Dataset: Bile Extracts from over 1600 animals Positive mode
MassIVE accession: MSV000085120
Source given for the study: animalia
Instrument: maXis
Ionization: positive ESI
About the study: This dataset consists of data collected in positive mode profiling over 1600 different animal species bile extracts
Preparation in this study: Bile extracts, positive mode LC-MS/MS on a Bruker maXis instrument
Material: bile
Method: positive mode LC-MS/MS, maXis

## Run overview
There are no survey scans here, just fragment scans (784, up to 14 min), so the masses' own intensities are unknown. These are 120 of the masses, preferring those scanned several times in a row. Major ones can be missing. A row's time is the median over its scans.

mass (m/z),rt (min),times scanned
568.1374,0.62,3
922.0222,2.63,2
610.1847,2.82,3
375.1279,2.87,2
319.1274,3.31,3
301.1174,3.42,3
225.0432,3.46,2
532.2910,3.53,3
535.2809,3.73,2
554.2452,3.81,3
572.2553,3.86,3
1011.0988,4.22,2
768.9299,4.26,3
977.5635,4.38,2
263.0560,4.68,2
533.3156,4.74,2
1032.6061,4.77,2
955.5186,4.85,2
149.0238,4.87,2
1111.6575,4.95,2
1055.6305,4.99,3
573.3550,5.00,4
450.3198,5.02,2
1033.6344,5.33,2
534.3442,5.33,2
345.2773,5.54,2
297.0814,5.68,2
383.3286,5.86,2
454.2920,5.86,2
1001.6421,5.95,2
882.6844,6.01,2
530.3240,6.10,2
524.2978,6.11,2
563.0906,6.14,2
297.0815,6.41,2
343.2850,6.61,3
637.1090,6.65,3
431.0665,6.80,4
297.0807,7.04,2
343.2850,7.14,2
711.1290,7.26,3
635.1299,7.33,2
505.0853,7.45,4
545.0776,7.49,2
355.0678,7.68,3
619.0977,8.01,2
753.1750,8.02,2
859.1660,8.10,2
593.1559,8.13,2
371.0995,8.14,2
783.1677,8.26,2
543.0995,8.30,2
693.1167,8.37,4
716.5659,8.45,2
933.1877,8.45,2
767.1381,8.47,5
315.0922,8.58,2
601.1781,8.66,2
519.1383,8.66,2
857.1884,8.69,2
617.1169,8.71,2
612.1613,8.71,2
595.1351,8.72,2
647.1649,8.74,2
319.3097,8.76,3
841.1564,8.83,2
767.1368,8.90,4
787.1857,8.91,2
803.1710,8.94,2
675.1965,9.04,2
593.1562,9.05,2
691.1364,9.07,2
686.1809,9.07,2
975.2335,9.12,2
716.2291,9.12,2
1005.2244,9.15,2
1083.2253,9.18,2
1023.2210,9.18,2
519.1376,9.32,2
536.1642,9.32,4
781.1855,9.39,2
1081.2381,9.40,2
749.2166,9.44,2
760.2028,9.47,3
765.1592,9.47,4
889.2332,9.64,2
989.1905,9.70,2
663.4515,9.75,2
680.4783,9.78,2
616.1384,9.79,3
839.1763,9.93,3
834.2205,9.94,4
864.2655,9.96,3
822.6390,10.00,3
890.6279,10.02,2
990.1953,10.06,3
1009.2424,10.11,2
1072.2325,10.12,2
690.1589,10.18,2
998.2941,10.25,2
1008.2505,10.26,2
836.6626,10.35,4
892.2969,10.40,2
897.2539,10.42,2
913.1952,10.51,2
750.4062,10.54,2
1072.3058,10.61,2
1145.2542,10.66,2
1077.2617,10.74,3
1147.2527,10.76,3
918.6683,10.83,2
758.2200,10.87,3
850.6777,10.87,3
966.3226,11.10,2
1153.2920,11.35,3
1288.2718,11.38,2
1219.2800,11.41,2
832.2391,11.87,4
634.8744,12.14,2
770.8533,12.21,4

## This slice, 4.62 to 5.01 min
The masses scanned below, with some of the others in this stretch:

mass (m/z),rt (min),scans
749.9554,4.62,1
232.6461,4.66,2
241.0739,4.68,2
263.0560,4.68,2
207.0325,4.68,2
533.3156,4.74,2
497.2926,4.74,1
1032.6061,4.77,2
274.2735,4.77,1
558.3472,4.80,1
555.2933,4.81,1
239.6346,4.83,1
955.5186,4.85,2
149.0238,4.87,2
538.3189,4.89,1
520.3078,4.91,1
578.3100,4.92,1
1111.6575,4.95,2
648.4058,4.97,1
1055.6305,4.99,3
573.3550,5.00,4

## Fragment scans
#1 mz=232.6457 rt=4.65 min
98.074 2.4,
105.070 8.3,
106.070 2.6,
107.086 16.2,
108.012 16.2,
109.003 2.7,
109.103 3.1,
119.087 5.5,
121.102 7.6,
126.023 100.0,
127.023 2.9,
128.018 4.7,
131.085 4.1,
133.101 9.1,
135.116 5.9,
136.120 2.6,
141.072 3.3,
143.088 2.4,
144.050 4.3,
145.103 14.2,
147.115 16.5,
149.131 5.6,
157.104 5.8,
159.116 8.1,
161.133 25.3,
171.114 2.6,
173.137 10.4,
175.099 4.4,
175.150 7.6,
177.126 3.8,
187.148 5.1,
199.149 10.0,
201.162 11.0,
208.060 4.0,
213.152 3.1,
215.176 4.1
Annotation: No formula scored well. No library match.

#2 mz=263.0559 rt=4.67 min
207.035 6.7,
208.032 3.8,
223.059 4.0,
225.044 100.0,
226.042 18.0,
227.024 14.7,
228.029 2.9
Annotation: Reads as siloxane background ion. (p = 0.95)

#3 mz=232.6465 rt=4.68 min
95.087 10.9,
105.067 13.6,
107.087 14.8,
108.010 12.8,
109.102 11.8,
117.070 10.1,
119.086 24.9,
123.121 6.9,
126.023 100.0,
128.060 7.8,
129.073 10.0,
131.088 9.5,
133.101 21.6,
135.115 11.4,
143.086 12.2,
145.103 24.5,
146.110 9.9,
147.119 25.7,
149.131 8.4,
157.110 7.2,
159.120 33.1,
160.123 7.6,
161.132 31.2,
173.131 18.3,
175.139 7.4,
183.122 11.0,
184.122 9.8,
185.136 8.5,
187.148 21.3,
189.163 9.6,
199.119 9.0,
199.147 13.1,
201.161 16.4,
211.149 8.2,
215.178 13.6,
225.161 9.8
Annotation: No formula scored well. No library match.

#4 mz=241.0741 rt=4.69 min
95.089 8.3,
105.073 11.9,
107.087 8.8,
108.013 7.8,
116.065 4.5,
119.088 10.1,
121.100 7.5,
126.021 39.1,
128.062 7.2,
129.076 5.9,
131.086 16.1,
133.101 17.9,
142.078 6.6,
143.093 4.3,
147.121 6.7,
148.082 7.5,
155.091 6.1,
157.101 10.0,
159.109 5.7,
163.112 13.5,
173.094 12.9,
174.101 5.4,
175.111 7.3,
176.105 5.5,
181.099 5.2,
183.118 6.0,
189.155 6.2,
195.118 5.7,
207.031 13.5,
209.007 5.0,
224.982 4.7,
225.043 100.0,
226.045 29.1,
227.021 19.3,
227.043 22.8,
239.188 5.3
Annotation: Reads as siloxane background ion. This scan alone may not settle the call. (p = 0.93)

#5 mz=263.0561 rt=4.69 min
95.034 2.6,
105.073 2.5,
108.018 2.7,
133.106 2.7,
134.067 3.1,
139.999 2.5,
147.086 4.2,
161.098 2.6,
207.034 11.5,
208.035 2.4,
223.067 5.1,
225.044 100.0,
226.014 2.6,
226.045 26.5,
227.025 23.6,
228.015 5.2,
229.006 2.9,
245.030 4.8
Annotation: Reads as siloxane background ion. (p = 0.95)

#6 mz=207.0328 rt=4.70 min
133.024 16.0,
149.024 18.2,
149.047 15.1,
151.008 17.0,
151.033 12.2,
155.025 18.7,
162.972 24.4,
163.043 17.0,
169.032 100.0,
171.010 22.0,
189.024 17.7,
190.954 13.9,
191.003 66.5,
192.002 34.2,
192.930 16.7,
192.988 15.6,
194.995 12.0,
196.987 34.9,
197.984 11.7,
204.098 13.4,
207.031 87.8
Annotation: Neutral losses: H2O to 189.024, CO2 to 163.043. No formula scored well. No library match.

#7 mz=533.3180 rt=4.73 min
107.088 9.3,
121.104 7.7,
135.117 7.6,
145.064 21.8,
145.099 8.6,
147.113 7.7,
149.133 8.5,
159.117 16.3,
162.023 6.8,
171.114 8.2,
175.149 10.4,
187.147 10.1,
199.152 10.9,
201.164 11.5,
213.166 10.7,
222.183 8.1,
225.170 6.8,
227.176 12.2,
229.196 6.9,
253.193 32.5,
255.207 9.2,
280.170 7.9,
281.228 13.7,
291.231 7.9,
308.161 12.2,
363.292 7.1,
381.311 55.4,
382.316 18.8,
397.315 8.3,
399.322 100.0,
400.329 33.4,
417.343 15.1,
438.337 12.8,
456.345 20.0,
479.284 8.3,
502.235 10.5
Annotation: Composition C27H49O8S+; not identified further. Some main peaks are unassigned, so the spectrum may be mixed.

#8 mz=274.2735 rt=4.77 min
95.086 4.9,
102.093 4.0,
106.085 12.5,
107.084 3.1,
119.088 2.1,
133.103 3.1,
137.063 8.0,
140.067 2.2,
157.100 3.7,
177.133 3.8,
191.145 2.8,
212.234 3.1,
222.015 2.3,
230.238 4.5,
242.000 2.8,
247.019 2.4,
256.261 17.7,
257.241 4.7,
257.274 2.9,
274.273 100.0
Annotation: Composition C16H36NO2+; not identified further.

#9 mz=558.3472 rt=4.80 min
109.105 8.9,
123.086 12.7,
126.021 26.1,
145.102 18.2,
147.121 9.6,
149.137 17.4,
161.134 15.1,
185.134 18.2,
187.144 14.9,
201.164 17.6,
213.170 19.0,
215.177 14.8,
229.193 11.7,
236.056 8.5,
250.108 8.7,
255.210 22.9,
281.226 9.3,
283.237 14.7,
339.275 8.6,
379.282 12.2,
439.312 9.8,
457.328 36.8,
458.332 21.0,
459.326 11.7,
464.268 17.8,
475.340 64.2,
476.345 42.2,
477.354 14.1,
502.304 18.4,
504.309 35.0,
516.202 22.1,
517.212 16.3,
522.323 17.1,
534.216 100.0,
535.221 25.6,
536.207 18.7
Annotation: Composition C29H52NO7S+; not identified further. This scan alone may not settle the call. (p = 0.98).
Peak formulas, by exact mass:
  522.323 = C29H48NO5S+ loss of 2 H2O
  477.354 = C29H49O5+ loss of H3NO2S
  464.268 = C22H42NO7S+ loss of C7H10
  458.332 = C25H48NO4S+
  457.328 = C29H45O4+
  379.282 = C23H39O4+
  281.226 = C21H29+
  255.210 = C19H27+
  229.193 = C17H25+
  201.164 = C15H21+
  185.134 = C11H21S+
  161.134 = C9H21S+
  147.121 = C8H19S+
  145.102 = C11H13+
  126.021 = C2H8NO3S+

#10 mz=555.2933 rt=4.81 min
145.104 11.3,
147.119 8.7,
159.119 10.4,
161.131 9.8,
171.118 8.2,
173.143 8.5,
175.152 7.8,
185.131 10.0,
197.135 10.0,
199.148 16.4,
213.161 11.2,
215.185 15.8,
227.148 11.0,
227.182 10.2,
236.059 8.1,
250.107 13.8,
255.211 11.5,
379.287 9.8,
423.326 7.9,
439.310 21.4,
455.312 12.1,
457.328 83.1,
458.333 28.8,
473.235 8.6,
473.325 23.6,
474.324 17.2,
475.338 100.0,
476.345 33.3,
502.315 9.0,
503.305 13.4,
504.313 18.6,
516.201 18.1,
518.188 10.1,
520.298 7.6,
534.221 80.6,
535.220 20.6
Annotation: Likely formula C27H48O8S ([M+Na]+, ion C27H48NaO8S+). (p = 0.70). Class: Steroids and steroid derivatives.
Peak formulas, by exact mass:
  475.338 = C27H48NaO5+ loss of SO3
  473.325 = C27H46NaO5+ loss of H2O3S
  457.328 = C27H46NaO4+ loss of H2O4S
  255.211 = C19H27+
  227.182 = C14H27S+
  227.148 = C13H23OS+
  199.148 = C15H19+
  175.152 = C10H23S+
  171.118 = C10H19S+
  159.119 = C9H19S+
  147.119 = C8H19S+
  145.104 = C8H17S+

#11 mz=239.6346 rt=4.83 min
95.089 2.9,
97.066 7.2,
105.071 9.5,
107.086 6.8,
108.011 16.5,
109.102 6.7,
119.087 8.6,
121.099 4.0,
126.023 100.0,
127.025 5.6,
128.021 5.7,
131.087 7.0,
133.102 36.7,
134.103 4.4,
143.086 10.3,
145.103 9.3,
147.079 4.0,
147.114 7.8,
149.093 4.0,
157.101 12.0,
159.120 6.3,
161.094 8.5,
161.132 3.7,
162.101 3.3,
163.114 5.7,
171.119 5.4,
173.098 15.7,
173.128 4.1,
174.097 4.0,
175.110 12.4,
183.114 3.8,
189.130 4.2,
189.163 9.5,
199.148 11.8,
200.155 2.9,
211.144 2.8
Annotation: No formula scored well. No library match.

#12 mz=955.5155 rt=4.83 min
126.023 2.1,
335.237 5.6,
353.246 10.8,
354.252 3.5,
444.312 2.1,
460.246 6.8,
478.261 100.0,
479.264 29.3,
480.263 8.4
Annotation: Likely formula C26H39NO5S ([2M+H]+, ion C52H79N2O10S2+). (p = 0.81) Class: Steroids and steroid derivatives. Another ion of the same compound would help confirm this.

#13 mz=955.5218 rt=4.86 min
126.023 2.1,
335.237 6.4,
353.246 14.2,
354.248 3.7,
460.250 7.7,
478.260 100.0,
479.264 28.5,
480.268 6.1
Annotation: Tentative composition C52H79N2O10S2+. Another ion of the same compound would help confirm this. (p = 0.79)

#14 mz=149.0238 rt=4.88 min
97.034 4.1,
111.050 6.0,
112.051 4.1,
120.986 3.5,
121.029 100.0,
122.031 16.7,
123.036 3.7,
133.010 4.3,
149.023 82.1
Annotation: Composition C8H5O3+; not identified further. This scan alone may not settle the call. (p = 0.97).
Peak formulas, by exact mass:
  149.023 = C8H5O3+ precursor
  121.029 = C7H5O2+ loss of CO

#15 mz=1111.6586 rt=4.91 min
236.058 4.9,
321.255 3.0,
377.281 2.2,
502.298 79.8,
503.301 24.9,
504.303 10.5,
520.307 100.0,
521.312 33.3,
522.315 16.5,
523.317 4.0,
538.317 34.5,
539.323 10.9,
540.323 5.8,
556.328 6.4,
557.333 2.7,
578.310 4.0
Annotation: Tentative composition C58H99N2O14S2+. Some main peaks are unassigned, so the spectrum may be mixed.

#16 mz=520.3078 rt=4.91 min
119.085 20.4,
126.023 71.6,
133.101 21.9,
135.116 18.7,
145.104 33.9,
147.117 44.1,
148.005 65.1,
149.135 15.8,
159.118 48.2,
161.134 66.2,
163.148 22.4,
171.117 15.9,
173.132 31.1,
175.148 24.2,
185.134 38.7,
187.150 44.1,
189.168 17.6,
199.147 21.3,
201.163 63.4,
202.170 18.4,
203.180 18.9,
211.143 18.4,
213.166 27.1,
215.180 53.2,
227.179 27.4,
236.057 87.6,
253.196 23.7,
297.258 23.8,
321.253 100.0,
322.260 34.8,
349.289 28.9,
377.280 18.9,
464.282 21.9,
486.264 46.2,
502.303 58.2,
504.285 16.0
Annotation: Likely formula C29H49NO7S ([M+H-2H2O]+, ion C29H46NO5S+). (p = 0.74).
Peak formulas, by exact mass:
  502.303 = C29H44NO4S+ loss of H2O
  486.264 = C28H40NO4S+
  464.282 = C26H42NO4S+ loss of C3H4O
  377.280 = C27H37O+
  322.260 = C16H36NO5+
  297.258 = C22H33+
  227.179 = C17H23+
  215.180 = C16H23+
  213.166 = C13H25S+
  203.180 = C15H23+
  201.163 = C15H21+
  199.147 = C15H19+
  189.168 = C11H25S+
  187.150 = C11H23S+
  185.134 = C11H21S+
  175.148 = C13H19+
  173.132 = C13H17+
  171.117 = C13H15+
  163.148 = C12H19+
  161.134 = C9H21S+
  148.005 = C4H6NO3S+
  147.117 = C11H15+
  145.104 = C8H17S+
  135.116 = C10H15+
  133.101 = C10H13+
  119.085 = C9H11+
Structure candidates for C29H49NO7S [M+H-2H2O]+, most likely first:
  CC(C(=O)CCC(C)C1CCC2C3C(O)CC4CC(O)CCC4(C)C3CCC12C)C(=O)NCCS(=O)(=O)O (in silico) (0.17)
  none of these (0.83)

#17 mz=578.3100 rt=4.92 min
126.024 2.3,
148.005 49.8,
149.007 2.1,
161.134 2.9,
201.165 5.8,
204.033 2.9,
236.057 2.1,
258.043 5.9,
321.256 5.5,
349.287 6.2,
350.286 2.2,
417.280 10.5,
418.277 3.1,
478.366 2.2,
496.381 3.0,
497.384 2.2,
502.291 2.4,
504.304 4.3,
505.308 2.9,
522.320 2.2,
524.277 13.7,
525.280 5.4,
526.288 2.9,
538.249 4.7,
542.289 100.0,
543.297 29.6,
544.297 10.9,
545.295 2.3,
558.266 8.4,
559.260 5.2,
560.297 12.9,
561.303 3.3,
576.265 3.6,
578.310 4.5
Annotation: Composition C29H49NNaO7S+; not identified further. (p = 1.00).
Peak formulas, by exact mass:
  578.310 = C29H49NNaO7S+ precursor
  560.297 = C29H47NNaO6S+ loss of H2O
  258.043 = C10H12NO5S+

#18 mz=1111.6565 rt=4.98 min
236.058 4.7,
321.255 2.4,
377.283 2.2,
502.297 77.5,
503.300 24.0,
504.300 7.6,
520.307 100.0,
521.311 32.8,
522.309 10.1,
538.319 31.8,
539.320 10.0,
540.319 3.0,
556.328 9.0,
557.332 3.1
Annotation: Comes out with scan 16, and together they fit one molecule, C29H49NO7S, as [M+H-2H2O]+ there and [2M+H]+ here. The ion is then C58H99N2O14S2+.

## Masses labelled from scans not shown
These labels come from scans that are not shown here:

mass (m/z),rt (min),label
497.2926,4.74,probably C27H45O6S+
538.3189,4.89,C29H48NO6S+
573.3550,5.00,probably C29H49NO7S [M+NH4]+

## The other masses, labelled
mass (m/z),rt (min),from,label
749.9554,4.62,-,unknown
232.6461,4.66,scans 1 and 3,unknown
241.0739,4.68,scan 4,probably a siloxane background ion
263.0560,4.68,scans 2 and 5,probably a siloxane background ion
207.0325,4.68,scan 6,unknown
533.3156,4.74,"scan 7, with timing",probably [M+H]+ of the molecule that gives 555.2933 (C27H48O8S)
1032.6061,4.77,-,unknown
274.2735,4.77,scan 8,probably C16H36NO2+
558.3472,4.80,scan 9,probably C29H52NO7S+
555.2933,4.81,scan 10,probably C27H48O8S [M+Na]+
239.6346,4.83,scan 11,unknown
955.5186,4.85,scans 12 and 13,probably C26H39NO5S [2M+H]+
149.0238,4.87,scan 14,probably C8H5O3+
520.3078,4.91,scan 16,probably C29H49NO7S [M+H-2H2O]+
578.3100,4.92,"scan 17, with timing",probably [M+Na]+ of the molecule that gives 573.3550 (C29H49NO7S)
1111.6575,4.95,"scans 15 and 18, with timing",probably [2M+H]+ of the molecule that gives 573.3550 (C29H49NO7S)
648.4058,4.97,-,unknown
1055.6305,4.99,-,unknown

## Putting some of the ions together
- At 4.81 min, 2 masses probably come from one molecule, C27H48O8S: 555.2933 [M+Na]+ and 533.3156 [M+H]+.
- At 5.00 min, 3 masses probably come from one molecule, C29H49NO7S: 573.3550 [M+NH4]+, 578.3100 [M+Na]+ and 1111.6575 [2M+H]+.